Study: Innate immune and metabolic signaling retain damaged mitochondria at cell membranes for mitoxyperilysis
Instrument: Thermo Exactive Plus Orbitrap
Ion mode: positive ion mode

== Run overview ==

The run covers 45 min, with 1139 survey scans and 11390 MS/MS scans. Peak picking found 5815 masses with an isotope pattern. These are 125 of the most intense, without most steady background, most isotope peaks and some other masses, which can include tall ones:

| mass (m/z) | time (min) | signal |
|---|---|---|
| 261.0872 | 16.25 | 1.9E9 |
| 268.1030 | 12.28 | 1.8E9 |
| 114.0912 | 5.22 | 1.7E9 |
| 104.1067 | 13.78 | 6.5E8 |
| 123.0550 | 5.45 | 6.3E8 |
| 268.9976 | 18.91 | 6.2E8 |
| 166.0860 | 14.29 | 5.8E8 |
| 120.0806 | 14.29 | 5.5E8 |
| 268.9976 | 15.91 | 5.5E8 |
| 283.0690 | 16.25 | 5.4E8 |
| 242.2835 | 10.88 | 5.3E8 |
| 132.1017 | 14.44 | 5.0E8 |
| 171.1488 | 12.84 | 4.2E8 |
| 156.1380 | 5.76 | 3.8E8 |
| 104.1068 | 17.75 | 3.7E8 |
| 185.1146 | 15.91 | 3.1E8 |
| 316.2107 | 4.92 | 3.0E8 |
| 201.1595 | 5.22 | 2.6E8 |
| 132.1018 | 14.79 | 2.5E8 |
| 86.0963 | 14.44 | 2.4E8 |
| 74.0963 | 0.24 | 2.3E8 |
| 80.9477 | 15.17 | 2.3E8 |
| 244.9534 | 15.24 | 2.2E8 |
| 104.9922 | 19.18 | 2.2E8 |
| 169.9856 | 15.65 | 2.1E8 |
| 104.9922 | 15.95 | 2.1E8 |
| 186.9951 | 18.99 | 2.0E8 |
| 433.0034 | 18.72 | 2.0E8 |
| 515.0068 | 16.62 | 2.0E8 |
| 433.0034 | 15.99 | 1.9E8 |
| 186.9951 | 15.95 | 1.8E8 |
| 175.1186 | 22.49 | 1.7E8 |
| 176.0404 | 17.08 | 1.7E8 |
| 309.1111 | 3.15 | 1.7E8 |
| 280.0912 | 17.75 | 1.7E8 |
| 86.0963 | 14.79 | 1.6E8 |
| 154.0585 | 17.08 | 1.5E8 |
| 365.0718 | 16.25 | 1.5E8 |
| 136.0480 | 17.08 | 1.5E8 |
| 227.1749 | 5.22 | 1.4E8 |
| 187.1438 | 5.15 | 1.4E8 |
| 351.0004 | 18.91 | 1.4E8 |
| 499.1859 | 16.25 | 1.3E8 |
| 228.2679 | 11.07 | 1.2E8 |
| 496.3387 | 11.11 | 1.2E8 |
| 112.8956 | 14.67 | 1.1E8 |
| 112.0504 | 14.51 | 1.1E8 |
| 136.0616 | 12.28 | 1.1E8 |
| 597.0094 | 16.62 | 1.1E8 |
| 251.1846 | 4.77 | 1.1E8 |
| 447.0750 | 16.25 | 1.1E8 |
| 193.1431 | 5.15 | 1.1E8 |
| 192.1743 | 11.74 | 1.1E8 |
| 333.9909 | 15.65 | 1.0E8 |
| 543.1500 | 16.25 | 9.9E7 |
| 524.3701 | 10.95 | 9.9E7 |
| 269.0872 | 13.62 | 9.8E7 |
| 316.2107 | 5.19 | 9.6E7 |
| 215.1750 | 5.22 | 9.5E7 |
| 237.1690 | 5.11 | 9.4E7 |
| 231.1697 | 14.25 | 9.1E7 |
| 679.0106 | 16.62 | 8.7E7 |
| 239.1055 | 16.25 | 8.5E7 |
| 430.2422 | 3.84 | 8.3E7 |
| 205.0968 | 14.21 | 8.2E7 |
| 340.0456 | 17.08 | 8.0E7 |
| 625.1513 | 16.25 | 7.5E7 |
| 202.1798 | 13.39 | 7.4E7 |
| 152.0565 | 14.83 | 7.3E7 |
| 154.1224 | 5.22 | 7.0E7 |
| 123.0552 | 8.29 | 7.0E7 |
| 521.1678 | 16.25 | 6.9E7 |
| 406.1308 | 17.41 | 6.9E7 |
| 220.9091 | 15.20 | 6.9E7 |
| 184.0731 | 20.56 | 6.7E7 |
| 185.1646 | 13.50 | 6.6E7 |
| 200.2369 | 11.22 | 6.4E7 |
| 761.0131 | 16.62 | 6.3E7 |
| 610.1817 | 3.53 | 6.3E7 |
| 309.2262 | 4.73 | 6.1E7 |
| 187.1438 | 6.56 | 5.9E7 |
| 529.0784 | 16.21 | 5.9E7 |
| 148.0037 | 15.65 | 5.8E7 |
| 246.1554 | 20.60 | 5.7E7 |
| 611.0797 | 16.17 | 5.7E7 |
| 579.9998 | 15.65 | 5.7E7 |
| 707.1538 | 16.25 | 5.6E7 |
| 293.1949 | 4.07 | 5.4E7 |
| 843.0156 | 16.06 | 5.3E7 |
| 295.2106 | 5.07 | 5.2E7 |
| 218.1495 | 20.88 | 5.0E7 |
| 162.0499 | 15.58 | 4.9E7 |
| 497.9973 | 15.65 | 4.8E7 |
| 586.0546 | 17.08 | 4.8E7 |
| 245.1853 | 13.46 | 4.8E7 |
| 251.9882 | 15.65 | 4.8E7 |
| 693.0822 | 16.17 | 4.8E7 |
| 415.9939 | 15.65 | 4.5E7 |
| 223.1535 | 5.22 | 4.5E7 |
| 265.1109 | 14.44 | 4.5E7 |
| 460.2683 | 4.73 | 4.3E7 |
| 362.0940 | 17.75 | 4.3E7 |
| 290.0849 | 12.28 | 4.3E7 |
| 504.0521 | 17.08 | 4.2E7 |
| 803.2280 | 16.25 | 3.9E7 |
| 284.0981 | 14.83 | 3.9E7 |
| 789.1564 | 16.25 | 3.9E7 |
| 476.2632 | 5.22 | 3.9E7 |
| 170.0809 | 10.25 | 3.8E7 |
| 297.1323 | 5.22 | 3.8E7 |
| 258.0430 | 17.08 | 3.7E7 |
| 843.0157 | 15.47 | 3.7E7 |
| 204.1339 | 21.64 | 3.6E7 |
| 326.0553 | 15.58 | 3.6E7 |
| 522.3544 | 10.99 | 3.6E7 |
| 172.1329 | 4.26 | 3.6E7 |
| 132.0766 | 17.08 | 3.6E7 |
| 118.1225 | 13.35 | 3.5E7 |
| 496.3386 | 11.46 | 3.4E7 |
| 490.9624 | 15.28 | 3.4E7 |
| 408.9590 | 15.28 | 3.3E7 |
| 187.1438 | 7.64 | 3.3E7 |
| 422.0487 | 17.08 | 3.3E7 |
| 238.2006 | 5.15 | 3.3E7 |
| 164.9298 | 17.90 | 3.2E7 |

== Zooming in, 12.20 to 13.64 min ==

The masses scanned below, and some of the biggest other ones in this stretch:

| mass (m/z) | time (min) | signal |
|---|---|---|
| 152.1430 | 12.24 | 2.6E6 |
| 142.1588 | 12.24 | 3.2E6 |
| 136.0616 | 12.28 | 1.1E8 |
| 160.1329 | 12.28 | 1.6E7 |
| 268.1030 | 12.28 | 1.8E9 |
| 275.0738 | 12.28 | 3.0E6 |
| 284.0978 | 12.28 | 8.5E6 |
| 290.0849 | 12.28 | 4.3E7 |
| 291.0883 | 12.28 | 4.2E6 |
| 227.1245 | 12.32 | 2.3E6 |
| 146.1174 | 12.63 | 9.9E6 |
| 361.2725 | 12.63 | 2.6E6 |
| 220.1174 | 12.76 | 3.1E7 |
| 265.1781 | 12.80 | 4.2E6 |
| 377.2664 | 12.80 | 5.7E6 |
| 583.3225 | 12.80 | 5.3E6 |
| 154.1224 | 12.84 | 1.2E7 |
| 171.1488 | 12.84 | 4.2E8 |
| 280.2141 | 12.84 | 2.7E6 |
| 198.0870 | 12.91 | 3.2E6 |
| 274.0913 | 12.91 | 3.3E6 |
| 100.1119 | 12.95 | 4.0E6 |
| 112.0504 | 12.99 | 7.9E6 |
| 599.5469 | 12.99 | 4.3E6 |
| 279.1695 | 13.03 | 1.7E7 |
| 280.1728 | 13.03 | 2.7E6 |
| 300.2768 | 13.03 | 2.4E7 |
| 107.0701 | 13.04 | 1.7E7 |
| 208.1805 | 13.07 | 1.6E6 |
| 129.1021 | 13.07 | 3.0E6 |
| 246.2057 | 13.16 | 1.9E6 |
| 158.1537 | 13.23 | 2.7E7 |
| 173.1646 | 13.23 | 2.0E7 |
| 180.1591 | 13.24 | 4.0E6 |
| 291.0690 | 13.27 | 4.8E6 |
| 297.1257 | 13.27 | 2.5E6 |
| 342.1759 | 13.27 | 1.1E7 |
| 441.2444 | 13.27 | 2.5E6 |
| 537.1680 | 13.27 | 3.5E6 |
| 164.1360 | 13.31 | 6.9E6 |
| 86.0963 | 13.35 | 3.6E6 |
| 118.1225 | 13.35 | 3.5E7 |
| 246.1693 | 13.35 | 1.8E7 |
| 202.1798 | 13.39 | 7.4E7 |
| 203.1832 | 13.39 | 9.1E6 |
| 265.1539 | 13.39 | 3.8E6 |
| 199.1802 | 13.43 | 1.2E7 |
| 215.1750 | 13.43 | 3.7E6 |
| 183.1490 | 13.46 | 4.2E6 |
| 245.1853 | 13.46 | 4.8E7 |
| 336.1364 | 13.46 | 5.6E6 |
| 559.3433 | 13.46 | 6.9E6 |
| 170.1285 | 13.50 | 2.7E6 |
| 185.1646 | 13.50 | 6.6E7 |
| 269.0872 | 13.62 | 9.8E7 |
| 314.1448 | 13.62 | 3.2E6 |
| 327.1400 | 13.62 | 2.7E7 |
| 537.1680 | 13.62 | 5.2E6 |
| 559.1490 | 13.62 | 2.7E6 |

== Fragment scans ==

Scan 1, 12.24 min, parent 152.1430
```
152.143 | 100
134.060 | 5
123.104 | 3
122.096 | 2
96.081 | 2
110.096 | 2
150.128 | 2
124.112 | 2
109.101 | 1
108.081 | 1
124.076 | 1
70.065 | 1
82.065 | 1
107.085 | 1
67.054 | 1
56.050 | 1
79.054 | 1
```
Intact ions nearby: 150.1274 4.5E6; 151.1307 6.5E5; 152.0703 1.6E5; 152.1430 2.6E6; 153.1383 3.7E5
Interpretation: Tentative composition C10H18N+.
Assigned peaks: 56.050 C3H6N+ (loss of C7H12); 67.054 C5H7+ (loss of C5H11N); 70.065 C4H8N+ (loss of C6H10); 79.054 C6H7+ (loss of C4H11N); 82.065 C5H8N+ (loss of C5H10); 96.081 C6H10N+ (loss of C4H8); 107.085 C8H11+ (loss of C2H7N); 108.081 C7H10N+ (loss of C3H8); 109.101 C8H13+ (loss of C2H5N); 110.096 C7H12N+ (loss of C3H6); 122.096 C8H12N+ (loss of C2H6); 124.112 C8H14N+ (loss of C2H4); 152.143 C10H18N+ (precursor)

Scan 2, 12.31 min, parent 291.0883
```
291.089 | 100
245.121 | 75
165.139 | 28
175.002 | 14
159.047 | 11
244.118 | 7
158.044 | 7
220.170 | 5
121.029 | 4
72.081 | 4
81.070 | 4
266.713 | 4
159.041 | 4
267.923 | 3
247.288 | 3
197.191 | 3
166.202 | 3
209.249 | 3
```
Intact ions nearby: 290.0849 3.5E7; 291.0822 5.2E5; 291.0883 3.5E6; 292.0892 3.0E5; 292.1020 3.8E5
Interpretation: Mass differences fit C5H8O4 to 159.047. Small ions: 81.070 C6H9+, 72.081 C4H10N+.

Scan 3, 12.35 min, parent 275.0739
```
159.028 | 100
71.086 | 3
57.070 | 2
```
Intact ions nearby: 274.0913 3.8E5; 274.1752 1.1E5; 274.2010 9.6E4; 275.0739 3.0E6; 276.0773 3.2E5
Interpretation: [M+Na]+ of C10H12N4O4; a weak lead is Deoxyinosine, O=c1[nH]cnc2c1ncn2C1CC(O)C(CO)O1 or something close to it.
Assigned peaks: 159.028 C5H4N4NaO+
Possible structures for C10H12N4O4 [M+Na]+ (probability): 0.48 Deoxyinosine, O=c1[nH]cnc2c1ncn2C1CC(O)C(CO)O1; 0.03 O=c1[nH]cnc2c1ncn2C1OC(CO)CC1O; 0.49 not listed

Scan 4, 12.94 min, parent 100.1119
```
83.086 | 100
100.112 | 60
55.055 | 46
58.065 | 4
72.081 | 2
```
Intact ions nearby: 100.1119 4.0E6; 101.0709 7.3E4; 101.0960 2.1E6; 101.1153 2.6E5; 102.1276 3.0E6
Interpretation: Ion formula C6H14N+; adduct and structure open. Class: Organonitrogen compounds.
Assigned peaks: 55.055 C4H7+ (loss of C2H7N); 58.065 C3H8N+ (loss of C3H6); 83.086 C6H11+ (loss of NH3); 100.112 C6H14N+ (precursor)

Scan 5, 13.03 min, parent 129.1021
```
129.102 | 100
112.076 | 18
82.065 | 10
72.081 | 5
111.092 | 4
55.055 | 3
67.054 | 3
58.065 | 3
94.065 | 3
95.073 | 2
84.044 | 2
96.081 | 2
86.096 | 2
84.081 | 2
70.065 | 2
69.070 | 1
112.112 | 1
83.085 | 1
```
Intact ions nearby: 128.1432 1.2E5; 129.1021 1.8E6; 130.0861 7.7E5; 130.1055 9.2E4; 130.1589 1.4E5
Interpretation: Ion formula C6H13N2O+; adduct and structure open.
Assigned peaks: 55.055 C4H7+ (loss of C2H6N2O); 58.065 C3H8N+ (loss of C3H5NO); 67.054 C5H7+ (loss of CH6N2O); 69.070 C5H9+ (loss of CH4N2O); 70.065 C4H8N+ (loss of C2H5NO); 72.081 C4H10N+ (loss of C2H3NO); 82.065 C5H8N+ (loss of CH5NO); 84.044 C4H6NO+ (loss of C2H7N); 84.081 C5H10N+ (loss of CH3NO); 86.096 C5H12N+ (loss of HNCO); 94.065 C6H8N+ (loss of H2O + NH3); 111.092 C6H11N2+ (loss of H2O); 112.076 C6H10NO+ (loss of NH3); 129.102 C6H13N2O+ (precursor)

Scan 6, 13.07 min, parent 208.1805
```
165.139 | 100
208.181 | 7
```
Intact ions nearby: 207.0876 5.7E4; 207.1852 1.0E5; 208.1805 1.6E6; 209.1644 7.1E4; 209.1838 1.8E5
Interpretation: Ion formula C12H22N3+; adduct and structure open.
Assigned peaks: 165.139 C10H17N2+ (loss of C2H5N); 208.181 C12H22N3+ (precursor)

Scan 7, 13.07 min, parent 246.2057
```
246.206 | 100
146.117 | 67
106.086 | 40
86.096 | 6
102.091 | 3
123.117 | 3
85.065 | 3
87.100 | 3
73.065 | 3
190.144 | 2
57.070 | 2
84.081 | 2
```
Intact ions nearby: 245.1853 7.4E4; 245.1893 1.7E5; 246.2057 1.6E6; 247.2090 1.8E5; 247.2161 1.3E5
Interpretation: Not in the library, but it fragments like 4-Hydroxy-1-(2-hydroxyethyl)-2,2,6,6-tetramethylpiperidine (CC1(C)CC(O)CC(C)(C)N1CCO) offset by +44.0262 = +C2H4O. So [M+H]+ of C13H27NO3. The formula is firmer than the structure.
Assigned peaks: 57.070 C4H9+; 84.081 C5H10N+; 85.065 C5H9O+; 102.091 C5H12NO+; 106.086 C4H12NO2+; 123.117 C9H15+; 146.117 C7H16NO2+; 246.206 C13H28NO3+ (precursor)

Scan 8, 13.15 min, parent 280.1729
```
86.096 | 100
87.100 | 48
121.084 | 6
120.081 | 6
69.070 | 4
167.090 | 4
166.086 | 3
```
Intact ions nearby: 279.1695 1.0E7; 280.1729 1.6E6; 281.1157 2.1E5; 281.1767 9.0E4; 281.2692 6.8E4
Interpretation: [M+H]+ of C15H22N2O3; a weak lead is H-Ile-Phe, CCC(C)C(N)C(=O)NC(Cc1ccccc1)C(=O)O or something close to it. Class: Carboxylic acids and derivatives. The selected precursor is its M+1 isotope peak.

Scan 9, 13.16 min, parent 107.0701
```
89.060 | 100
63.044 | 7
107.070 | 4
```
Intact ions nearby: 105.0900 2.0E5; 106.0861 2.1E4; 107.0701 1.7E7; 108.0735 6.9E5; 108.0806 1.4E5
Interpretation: [M+H]+ of C4H10O3; a weak lead is Diethylene glycol, OCCOCCO or something close to it. Class: Organooxygen compounds.
Assigned peaks: 63.044 C2H7O2+ (loss of C2H4O); 89.060 C4H9O2+ (loss of H2O); 107.070 C4H11O3+ (precursor)
Possible structures for C4H10O3 [M+H]+ (probability): 0.47 Diethylene glycol, OCCOCCO; 0.53 not listed

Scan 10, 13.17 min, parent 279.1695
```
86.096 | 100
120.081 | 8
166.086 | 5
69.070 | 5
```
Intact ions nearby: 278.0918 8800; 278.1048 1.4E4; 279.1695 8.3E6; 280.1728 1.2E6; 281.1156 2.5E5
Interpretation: Likely H-Ile-Phe, CCC(C)C(N)C(=O)NC(Cc1ccccc1)C(=O)O or a close isomer (C15H22N2O3, [M+H]+). Class: Carboxylic acids and derivatives.
Assigned peaks: 69.070 C5H9+; 86.096 C5H12N+; 120.081 C8H10N+; 166.086 C9H12NO2+
Possible structures for C15H22N2O3 [M+H]+ (probability): 0.18 H-Ile-Phe, CCC(C)C(N)C(=O)NC(Cc1ccccc1)C(=O)O; 0.18 H-Leu-Phe-OH, CC(C)CC(N)C(=O)NC(Cc1ccccc1)C(=O)O; 0.64 not listed

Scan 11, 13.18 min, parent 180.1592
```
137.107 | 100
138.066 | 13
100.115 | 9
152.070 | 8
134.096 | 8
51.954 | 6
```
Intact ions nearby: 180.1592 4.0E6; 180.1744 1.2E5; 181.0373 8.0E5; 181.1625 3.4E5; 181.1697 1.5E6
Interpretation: No confident match or formula.

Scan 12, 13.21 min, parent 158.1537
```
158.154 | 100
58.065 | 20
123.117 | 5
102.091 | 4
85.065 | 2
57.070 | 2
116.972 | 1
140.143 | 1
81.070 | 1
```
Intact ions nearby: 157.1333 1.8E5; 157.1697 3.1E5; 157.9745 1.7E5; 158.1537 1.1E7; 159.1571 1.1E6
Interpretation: [M+H]+ of C9H19NO, probably 2,2,6,6-Tetramethyl-4-piperidinol, CC1(C)CC(O)CC(C)(C)N1.
Assigned peaks: 57.070 C4H9+; 58.065 C3H8N+; 85.065 C5H9O+ (loss of C4H11N); 102.091 C5H12NO+ (loss of C4H8); 123.117 C9H15+ (loss of H2O + NH3); 158.154 C9H20NO+ (precursor)
Possible structures for C9H19NO [M+H]+ (probability): 0.77 2,2,6,6-Tetramethyl-4-piperidinol, CC1(C)CC(O)CC(C)(C)N1; 0.23 not listed

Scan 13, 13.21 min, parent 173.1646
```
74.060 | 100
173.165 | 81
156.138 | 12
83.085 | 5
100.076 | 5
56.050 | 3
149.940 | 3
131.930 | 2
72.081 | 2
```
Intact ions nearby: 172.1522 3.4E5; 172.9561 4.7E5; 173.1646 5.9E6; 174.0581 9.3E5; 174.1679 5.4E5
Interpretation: [M+H]+ of C9H20N2O; best candidate, uncertain: 1-hydroxy-2,2,6,6-tetramethylpiperidin-4-amine, CC1(C)CC(N)CC(C)(C)N1O. Class: Piperidines.
Assigned peaks: 74.060 C3H8NO+ (loss of C6H13N); 83.085 C6H11+ (loss of C3H10N2O); 100.076 C5H10NO+ (loss of C4H11N); 156.138 C9H18NO+ (loss of NH3); 173.165 C9H21N2O+ (precursor)
Possible structures for C9H20N2O [M+H]+ (probability): 0.53 1-hydroxy-2,2,6,6-tetramethylpiperidin-4-amine, CC1(C)CC(N)CC(C)(C)N1O; 0.47 not listed

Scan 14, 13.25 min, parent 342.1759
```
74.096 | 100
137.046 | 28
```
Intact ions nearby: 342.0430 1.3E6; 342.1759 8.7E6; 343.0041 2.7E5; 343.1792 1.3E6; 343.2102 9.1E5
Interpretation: Ranked ion formulas (unconfirmed): C14H24N5O5+, score 0.81. If right, neutral C14H23N5O5, [M+H]+. Assuming C14H24N5O5+: fragment formulas: 137.046 C5H5N4O+, 74.096 C4H12N+.

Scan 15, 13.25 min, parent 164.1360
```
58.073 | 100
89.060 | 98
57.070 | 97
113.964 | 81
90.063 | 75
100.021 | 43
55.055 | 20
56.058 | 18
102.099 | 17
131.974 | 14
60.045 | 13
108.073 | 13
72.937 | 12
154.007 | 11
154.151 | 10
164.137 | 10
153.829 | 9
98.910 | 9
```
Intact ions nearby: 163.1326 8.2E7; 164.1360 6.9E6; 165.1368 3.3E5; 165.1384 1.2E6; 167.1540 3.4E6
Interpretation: Mass differences fit C4H8 to 108.073.

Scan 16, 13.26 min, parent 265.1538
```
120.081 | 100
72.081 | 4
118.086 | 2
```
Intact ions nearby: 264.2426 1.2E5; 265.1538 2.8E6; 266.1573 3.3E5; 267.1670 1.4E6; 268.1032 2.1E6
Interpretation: Likely Phenylalanylvaline, CC(C)C(NC(=O)C(N)Cc1ccccc1)C(=O)O or a close isomer (C14H20N2O3, [M+H]+). Class: Carboxylic acids and derivatives.
Assigned peaks: 72.081 C4H10N+; 120.081 C8H10N+

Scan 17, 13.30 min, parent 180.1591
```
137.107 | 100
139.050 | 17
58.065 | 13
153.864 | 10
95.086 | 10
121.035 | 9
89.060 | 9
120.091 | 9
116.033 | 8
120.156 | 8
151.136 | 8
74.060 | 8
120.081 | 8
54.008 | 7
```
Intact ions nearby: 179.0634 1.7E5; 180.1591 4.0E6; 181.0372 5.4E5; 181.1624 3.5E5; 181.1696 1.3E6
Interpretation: No annotation.

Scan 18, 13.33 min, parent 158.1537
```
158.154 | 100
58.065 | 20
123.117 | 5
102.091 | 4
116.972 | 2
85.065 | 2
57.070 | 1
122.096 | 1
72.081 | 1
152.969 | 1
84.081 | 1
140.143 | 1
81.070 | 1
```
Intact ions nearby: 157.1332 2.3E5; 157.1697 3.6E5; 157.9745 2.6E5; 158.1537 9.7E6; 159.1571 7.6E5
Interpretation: [M+H]+ of C9H19NO, probably 2,2,6,6-Tetramethyl-4-piperidinol, CC1(C)CC(O)CC(C)(C)N1.
Assigned peaks: 57.070 C4H9+; 58.065 C3H8N+; 72.081 C4H10N+ (loss of C5H10O); 84.081 C5H10N+ tetrahydropyridinium (piperidine type); 85.065 C5H9O+ (loss of C4H11N); 102.091 C5H12NO+ (loss of C4H8); 123.117 C9H15+ (loss of H2O + NH3); 158.154 C9H20NO+ (precursor)
Possible structures for C9H19NO [M+H]+ (probability): 0.76 2,2,6,6-Tetramethyl-4-piperidinol, CC1(C)CC(O)CC(C)(C)N1; 0.24 not listed

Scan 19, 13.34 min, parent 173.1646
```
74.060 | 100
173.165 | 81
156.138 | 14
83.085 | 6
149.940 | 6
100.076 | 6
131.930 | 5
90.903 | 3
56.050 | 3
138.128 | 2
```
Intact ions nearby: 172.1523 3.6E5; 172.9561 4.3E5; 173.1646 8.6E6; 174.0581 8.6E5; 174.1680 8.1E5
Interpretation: [M+H]+ of C9H20N2O; best candidate, uncertain: 1-hydroxy-2,2,6,6-tetramethylpiperidin-4-amine, CC1(C)CC(N)CC(C)(C)N1O. Class: Piperidines.
Assigned peaks: 74.060 C3H8NO+ (loss of C6H13N); 83.085 C6H11+ (loss of C3H10N2O); 100.076 C5H10NO+ (loss of C4H11N); 156.138 C9H18NO+ (loss of NH3); 173.165 C9H21N2O+ (precursor)
Possible structures for C9H20N2O [M+H]+ (probability): 0.53 1-hydroxy-2,2,6,6-tetramethylpiperidin-4-amine, CC1(C)CC(N)CC(C)(C)N1O; 0.47 not listed

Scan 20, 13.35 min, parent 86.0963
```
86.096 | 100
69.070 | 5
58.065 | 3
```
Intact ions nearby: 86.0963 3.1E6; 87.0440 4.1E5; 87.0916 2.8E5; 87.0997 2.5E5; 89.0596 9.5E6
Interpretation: Ion C5H12N+, likely [M+H]+ of C5H11N; structure open.
Assigned peaks: 58.065 C3H8N+ (loss of C2H4); 69.070 C5H9+ (loss of NH3); 86.096 C5H12N+ (precursor)
Possible structures for C5H11N [M+H]+ (probability): 0.36 Piperidine, C1CCNCC1; 0.64 not listed

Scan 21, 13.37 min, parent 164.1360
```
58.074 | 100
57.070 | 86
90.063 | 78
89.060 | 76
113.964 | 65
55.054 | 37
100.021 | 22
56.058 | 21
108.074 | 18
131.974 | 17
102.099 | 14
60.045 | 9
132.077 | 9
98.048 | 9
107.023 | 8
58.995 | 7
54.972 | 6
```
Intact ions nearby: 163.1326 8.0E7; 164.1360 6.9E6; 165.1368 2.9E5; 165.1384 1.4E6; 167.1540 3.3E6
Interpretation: Mass differences fit C4H8 to 108.074.

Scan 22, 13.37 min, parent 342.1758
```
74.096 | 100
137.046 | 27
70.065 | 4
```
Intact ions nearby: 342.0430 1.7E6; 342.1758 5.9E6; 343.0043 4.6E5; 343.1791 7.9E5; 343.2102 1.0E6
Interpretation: Ranked ion formulas (unconfirmed): C14H24N5O5+, score 0.85. If right, neutral C14H23N5O5, [M+H]+. Assuming C14H24N5O5+: assigned ions: 137.046 C5H5N4O+, 74.096 C4H12N+, 70.065 C4H8N+.

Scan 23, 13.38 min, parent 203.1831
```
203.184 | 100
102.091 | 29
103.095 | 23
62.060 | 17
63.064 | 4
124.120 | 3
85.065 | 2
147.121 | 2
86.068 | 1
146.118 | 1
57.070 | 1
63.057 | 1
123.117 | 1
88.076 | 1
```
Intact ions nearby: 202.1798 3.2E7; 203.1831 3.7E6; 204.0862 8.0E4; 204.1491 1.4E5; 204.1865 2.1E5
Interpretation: Ion formula C11H24NO2+; adduct and structure open. Class: Piperidines. The selected precursor is its M+1 isotope peak.

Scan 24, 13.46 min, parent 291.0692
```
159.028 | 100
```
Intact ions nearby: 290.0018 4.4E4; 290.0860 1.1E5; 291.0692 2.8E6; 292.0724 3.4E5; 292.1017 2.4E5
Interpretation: [M+Na]+ of C10H12N4O5; best candidate, uncertain: Inosine, O=c1nc[nH]c2c1ncn2C1OC(CO)C(O)C1O. This ion alone may not settle the call.
Assigned peaks: 159.028 C5H4N4NaO+

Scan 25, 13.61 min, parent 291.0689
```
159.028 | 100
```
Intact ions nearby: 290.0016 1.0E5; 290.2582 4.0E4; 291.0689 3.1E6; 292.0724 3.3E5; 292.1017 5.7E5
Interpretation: [M+Na]+ of C10H12N4O5; best candidate, uncertain: Inosine, O=c1nc[nH]c2c1ncn2C1OC(CO)C(O)C1O. This ion alone may not settle the call.
Assigned peaks: 159.028 C5H4N4NaO+

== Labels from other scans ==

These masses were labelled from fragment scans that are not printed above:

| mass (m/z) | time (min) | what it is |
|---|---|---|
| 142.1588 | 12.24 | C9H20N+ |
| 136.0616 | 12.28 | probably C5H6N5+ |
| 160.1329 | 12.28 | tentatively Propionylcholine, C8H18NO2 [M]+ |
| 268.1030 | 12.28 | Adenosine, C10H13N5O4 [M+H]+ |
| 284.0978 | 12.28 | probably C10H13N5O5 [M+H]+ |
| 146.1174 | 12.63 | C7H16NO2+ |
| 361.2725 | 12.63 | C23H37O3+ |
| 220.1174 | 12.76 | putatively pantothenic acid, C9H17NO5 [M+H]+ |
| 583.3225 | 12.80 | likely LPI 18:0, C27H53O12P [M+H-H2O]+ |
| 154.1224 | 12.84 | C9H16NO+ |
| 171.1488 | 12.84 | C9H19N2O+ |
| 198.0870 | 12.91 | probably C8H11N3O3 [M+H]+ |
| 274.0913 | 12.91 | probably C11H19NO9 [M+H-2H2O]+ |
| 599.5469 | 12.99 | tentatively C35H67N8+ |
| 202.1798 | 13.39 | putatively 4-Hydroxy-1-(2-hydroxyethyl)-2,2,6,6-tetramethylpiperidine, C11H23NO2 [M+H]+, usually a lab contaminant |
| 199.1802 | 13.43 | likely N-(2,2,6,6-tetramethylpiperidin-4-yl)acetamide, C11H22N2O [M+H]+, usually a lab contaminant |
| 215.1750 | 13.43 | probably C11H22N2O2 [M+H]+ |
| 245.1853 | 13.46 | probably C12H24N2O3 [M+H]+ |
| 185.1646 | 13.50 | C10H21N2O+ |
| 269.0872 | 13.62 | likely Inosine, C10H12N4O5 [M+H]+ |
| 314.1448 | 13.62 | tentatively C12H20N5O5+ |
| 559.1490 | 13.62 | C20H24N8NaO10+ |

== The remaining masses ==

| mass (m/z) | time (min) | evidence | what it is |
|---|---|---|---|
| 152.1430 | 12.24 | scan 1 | tentatively C10H18N+ |
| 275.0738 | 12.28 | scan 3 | tentatively Deoxyinosine or an isomer, C10H12N4O4 [M+Na]+ |
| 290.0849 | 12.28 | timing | probably [M+Na]+ of the molecule that gives 268.1030 (Adenosine) |
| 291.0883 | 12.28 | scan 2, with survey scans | probably an isotope peak of 290.0849 |
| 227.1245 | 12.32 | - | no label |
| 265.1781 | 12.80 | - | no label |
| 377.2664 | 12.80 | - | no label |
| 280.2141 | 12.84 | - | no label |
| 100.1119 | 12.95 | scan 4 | C6H14N+ |
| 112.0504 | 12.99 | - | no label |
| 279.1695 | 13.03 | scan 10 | likely H-Ile-Phe or an isomer, C15H22N2O3 [M+H]+ |
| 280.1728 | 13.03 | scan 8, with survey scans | probably an isotope peak of 279.1695 |
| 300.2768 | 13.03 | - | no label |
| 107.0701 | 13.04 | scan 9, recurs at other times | tentatively Diethylene glycol or an isomer, C4H10O3 [M+H]+, usually a lab contaminant (perhaps background, or a peak's tail) |
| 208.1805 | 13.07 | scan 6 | C12H22N3+ |
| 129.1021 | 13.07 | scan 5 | C6H13N2O+ |
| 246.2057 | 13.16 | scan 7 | probably C13H27NO3 [M+H]+ |
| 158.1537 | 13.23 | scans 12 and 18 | likely 2,2,6,6-Tetramethyl-4-piperidinol, C9H19NO [M+H]+, usually a lab contaminant |
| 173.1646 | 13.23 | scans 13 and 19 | tentatively 1-hydroxy-2,2,6,6-tetramethylpiperidin-4-amine, C9H20N2O [M+H]+ |
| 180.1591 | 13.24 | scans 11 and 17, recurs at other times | no label (perhaps background, or a peak's tail) |
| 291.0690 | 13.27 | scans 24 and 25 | tentatively Inosine, C10H12N4O5 [M+Na]+ |
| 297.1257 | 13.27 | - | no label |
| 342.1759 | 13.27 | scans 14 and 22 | no label |
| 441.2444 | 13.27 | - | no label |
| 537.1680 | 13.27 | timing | probably [2M+H]+ of the molecule that gives 291.0690 (tentatively Inosine) |
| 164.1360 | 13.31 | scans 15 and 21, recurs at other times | no label (perhaps background, or a peak's tail) |
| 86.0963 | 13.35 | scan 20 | probably C5H11N [M+H]+ |
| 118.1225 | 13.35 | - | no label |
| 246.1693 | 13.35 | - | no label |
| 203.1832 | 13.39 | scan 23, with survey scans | probably an isotope peak of 202.1798 |
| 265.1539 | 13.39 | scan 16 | likely Phenylalanylvaline or an isomer, C14H20N2O3 [M+H]+ |
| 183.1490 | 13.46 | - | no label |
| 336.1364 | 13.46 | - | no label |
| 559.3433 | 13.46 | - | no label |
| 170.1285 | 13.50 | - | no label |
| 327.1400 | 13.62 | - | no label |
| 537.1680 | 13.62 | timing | probably [2M+H]+ of the molecule that gives 269.0872 (likely Inosine) |

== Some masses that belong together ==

- At 12.28 min, 2 masses probably come from one molecule, Adenosine (C10H13N5O4): 268.1030 [M+H]+ and 290.0849 [M+Na]+.
- At 13.27 min, 2 masses probably come from one molecule, tentatively Inosine (C10H12N4O5): 291.0690 [M+Na]+ and 537.1680 [2M+H]+.
- At 13.62 min, 2 masses probably come from one molecule, likely Inosine (C10H12N4O5): 269.0872 [M+H]+ and 537.1680 [2M+H]+.